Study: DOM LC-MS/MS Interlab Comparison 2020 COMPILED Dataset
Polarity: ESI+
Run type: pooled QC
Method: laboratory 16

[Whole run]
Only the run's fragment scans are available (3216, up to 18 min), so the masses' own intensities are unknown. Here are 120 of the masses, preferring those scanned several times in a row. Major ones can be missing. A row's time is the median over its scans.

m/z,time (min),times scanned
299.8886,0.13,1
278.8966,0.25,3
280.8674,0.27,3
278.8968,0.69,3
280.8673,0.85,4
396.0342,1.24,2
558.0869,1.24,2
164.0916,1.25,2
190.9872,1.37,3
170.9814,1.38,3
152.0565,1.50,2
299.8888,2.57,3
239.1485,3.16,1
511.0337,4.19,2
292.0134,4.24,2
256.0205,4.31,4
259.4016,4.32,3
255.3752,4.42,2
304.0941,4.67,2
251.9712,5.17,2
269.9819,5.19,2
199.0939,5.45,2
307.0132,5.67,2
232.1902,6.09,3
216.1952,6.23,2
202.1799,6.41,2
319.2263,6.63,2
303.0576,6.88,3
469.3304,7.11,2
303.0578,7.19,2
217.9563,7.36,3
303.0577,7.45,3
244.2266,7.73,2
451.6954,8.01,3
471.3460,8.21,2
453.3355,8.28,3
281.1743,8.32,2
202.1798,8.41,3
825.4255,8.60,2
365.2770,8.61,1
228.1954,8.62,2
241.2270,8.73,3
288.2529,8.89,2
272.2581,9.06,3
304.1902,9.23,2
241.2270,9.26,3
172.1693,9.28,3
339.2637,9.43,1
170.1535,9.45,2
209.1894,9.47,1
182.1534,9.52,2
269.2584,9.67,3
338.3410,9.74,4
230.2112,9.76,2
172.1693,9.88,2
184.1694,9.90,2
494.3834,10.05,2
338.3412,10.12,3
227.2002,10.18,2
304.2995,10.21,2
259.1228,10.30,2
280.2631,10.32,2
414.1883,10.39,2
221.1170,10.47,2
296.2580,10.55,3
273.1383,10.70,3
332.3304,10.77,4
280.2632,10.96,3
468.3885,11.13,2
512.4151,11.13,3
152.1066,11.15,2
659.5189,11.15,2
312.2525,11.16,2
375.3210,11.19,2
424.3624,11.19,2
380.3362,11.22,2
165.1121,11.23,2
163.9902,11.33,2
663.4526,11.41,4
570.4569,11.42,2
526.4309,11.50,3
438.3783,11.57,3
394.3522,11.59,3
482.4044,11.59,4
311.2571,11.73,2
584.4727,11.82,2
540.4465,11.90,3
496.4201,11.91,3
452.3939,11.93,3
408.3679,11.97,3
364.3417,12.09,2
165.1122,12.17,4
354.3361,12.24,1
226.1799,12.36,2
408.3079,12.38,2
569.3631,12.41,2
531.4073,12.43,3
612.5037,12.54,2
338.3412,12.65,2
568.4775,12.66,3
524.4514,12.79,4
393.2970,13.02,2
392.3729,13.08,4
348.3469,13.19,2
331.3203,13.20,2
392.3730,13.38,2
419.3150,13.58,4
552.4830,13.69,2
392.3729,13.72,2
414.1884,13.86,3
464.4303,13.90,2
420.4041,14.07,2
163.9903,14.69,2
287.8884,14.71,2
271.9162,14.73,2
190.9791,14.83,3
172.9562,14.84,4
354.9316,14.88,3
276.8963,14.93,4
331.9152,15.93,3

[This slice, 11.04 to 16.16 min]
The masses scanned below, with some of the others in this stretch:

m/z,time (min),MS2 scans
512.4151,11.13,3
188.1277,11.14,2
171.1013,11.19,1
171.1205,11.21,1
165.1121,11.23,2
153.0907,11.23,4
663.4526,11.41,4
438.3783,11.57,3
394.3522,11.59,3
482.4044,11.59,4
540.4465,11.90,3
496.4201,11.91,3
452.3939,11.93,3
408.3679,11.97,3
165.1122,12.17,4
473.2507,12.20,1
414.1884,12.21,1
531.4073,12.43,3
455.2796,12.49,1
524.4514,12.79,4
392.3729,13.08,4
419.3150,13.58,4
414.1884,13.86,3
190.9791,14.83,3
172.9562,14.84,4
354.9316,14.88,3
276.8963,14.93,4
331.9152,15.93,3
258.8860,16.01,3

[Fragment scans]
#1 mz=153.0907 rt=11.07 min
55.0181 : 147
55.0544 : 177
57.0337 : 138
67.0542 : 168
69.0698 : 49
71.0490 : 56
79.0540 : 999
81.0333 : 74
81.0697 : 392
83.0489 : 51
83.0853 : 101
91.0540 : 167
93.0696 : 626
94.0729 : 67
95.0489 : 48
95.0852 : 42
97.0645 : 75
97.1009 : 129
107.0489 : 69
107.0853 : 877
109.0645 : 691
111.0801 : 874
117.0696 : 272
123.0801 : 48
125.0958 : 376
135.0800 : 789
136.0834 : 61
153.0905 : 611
Ion formula C9H13O2+; adduct and structure open.
Annotated peaks: 55.0181 C3H3O+ (loss of C6H10O) | 55.0544 C4H7+ (loss of C5H6O2) | 57.0337 C3H5O+ (loss of C6H8O) | 67.0542 C5H7+ (loss of C4H6O2) | 69.0698 C5H9+ (loss of C4H4O2) | 71.0490 C4H7O+ (loss of C5H6O) | 79.0540 C6H7+ (loss of C3H6O2) | 81.0333 C5H5O+ (loss of C4H8O) | 81.0697 C6H9+ (loss of C3H4O2) | 83.0489 C5H7O+ (loss of C4H6O) | 83.0853 C6H11+ (loss of C3H2O2) | 91.0540 C7H7+ (loss of C2H6O2) | 93.0696 C7H9+ (loss of C2H4O2) | 95.0489 C6H7O+ (loss of C3H6O) | 95.0852 C7H11+ (loss of C2H2O2) | 97.0645 C6H9O+ (loss of C3H4O) | 97.1009 C7H13+ (loss of C2O2) | 107.0489 C7H7O+ (loss of C2H6O) | 107.0853 C8H11+ (loss of CH2O2) | 109.0645 C7H9O+ (loss of C2H4O) | 111.0801 C7H11O+ (loss of C2H2O) | 117.0696 C9H9+ (loss of 2 H2O) | 123.0801 C8H11O+ (loss of CH2O) | 125.0958 C8H13O+ (loss of CO) | 135.0800 C9H11O+ (loss of H2O) | 153.0905 C9H13O2+ (precursor)

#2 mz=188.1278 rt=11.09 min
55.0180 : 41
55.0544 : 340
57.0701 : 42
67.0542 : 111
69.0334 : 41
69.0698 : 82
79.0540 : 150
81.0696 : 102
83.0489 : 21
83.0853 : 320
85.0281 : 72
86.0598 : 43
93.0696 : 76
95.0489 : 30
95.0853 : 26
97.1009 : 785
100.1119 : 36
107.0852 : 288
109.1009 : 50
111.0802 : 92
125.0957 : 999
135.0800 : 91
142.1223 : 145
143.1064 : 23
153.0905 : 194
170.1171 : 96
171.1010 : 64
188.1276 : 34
Level 3: related to the [M+H]+ ion of Azelaic acid, O=C(O)CCCCCCCC(=O)O, with +HN -O (-0.9840 Da). (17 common, 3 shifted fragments) Formula C9H17NO3, [M+H]+. Most simply O replaced by NH (such as acid to amide), position undetermined. The scaffold is a hypothesis.
Annotated peaks: 55.0180 C3H3O+ (loss of C6H15NO2) | 55.0544 C4H7+ (loss of C5H11NO3) | 67.0542 C5H7+ (loss of C4H11NO3) | 69.0334 C4H5O+ (loss of C5H13NO2) | 69.0698 C5H9+ (loss of C4H9NO3) | 79.0540 C6H7+ | 81.0696 C6H9+ (loss of C3H9NO3) | 83.0489 C5H7O+ (loss of C4H11NO2) | 83.0853 C6H11+ (loss of C3H7NO3) | 85.0281 C4H5O2+ (loss of C5H13NO) | 86.0598 C4H8NO+ (loss of C5H10O2) | 93.0696 C7H9+ | 97.1009 C7H13+ (loss of C2H5NO3) | 100.1119 C6H14N+ (loss of C3H4O3) | 107.0852 C8H11+ | 109.1009 C8H13+ (loss of CH5NO3) | 111.0802 C7H11O+ (loss of C2H7NO2) | 125.0957 C8H13O+ (loss of CH5NO2) | 135.0800 C9H11O+ (loss of 2 H2O + NH3) | 142.1223 C8H16NO+ (loss of CH2O2) | 143.1064 C8H15O2+ (loss of CH3NO) | 153.0905 C9H13O2+ (loss of H2O + NH3) | 170.1171 C9H16NO2+ (loss of H2O) | 171.1010 C9H15O3+ (loss of NH3) | 188.1276 C9H18NO3+ (precursor)

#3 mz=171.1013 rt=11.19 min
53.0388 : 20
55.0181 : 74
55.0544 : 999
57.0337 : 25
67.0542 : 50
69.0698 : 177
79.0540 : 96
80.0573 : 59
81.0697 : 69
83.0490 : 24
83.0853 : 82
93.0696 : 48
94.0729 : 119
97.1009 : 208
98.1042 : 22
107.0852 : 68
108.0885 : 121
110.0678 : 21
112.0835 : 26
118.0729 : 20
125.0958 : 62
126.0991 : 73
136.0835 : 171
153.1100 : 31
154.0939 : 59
Ion formula C9H15O3+; adduct and structure open.
Annotated peaks: 55.0181 C3H3O+ (loss of C6H12O2) | 55.0544 C4H7+ (loss of C5H8O3) | 67.0542 C5H7+ (loss of C4H8O3) | 69.0698 C5H9+ (loss of C4H6O3) | 79.0540 C6H7+ (loss of C3H8O3) | 81.0697 C6H9+ (loss of C3H6O3) | 83.0853 C6H11+ (loss of C3H4O3) | 93.0696 C7H9+ (loss of C2H6O3) | 97.1009 C7H13+ (loss of C2H2O3) | 107.0852 C8H11+ (loss of CH2O2 + H2O) | 125.0958 C8H13O+ (loss of CH2O2)

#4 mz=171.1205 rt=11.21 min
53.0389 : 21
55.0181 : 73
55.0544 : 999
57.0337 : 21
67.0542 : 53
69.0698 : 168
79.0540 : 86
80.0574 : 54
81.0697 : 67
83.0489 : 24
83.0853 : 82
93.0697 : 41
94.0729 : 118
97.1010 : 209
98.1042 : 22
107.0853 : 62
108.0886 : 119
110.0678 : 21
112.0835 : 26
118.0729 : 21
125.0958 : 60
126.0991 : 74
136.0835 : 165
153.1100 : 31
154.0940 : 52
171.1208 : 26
Ion formula C9H16NO2+; adduct and structure open. What was isolated is the M+1 isotope of that ion.

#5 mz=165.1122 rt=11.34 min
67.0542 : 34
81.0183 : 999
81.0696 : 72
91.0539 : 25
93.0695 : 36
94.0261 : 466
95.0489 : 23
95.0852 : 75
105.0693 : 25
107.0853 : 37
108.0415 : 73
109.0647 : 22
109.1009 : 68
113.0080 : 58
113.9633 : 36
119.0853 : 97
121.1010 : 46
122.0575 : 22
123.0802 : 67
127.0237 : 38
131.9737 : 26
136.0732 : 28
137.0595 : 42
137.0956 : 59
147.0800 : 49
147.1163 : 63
Tentative formulas, best first: C7H17O4+, score 0.50. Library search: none.

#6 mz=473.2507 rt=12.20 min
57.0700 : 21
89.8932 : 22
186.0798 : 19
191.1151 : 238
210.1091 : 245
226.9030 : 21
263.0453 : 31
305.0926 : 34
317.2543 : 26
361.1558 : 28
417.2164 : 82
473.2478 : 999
Best ion formula, uncertain: C22H42KO8+. This ion alone may not settle the call.

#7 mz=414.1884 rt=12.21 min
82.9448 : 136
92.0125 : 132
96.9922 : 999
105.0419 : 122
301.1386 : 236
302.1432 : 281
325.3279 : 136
Tentative formulas, best first: C16H33NO9P+, score 0.23. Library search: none.

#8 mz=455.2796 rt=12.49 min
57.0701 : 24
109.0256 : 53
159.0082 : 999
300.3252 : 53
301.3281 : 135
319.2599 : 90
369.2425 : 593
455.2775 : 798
Best ion formula, uncertain: C23H44NaO5S+. This ion alone may not settle the call.
Annotated peaks: 109.0256 C4H6NaO2+ | 319.2599 C19H36NaO2+ (loss of C4H8O3S) | 369.2425 C19H38NaO3S+ (loss of C4H6O2) | 455.2775 C23H44NaO5S+ (precursor)

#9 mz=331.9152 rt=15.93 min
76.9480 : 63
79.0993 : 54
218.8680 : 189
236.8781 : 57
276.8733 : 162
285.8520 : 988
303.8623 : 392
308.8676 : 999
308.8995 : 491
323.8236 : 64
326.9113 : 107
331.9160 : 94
Likely inorganic or metal-containing ion.

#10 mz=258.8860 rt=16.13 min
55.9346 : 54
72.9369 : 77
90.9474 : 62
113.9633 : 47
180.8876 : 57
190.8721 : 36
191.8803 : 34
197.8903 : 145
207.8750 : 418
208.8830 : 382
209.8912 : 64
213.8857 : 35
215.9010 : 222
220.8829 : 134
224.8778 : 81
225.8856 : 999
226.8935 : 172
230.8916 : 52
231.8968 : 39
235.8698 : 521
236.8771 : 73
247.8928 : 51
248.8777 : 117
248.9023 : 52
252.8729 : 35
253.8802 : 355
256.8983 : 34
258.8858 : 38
Likely inorganic or metal-containing ion.

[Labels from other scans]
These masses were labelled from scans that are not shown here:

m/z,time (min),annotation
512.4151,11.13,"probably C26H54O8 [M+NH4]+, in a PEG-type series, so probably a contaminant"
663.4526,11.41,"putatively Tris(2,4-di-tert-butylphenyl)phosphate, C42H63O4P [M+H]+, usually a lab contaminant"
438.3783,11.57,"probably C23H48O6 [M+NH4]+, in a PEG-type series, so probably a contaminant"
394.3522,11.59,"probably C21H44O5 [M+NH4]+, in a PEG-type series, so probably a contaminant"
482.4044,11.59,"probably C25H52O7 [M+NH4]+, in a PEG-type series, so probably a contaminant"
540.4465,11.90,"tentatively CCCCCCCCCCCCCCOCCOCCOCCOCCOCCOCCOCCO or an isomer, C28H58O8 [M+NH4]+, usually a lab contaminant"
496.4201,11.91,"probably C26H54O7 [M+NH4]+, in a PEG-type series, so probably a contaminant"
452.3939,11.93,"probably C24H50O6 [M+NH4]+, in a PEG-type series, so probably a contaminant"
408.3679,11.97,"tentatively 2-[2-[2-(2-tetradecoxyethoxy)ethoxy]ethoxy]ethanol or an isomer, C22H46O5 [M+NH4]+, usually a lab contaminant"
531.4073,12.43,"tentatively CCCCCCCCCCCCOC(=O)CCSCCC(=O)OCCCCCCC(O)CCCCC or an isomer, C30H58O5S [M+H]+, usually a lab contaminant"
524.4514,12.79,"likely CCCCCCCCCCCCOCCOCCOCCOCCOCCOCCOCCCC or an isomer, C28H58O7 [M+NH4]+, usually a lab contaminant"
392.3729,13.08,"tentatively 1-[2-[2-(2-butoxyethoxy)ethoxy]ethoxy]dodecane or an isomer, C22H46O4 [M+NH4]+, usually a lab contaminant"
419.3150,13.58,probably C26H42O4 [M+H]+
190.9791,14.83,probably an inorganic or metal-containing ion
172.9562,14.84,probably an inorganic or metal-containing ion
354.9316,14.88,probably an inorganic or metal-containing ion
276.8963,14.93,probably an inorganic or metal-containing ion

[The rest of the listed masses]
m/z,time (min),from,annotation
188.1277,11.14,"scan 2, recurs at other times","probably C9H17NO3 [M+H]+ (perhaps background, or a peak's tail)"
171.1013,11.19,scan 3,C9H15O3+
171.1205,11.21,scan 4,perhaps an isotope peak of C9H16NO2+
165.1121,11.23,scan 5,not assigned
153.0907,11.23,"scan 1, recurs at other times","C9H13O2+ (perhaps background, or a peak's tail)"
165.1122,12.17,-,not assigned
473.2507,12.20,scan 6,tentatively C22H42KO8+
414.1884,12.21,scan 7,not assigned
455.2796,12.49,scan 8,tentatively C23H44NaO5S+
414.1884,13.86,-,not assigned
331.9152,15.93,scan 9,probably an inorganic or metal-containing ion
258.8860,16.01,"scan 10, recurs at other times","probably an inorganic or metal-containing ion (perhaps background, or a peak's tail)"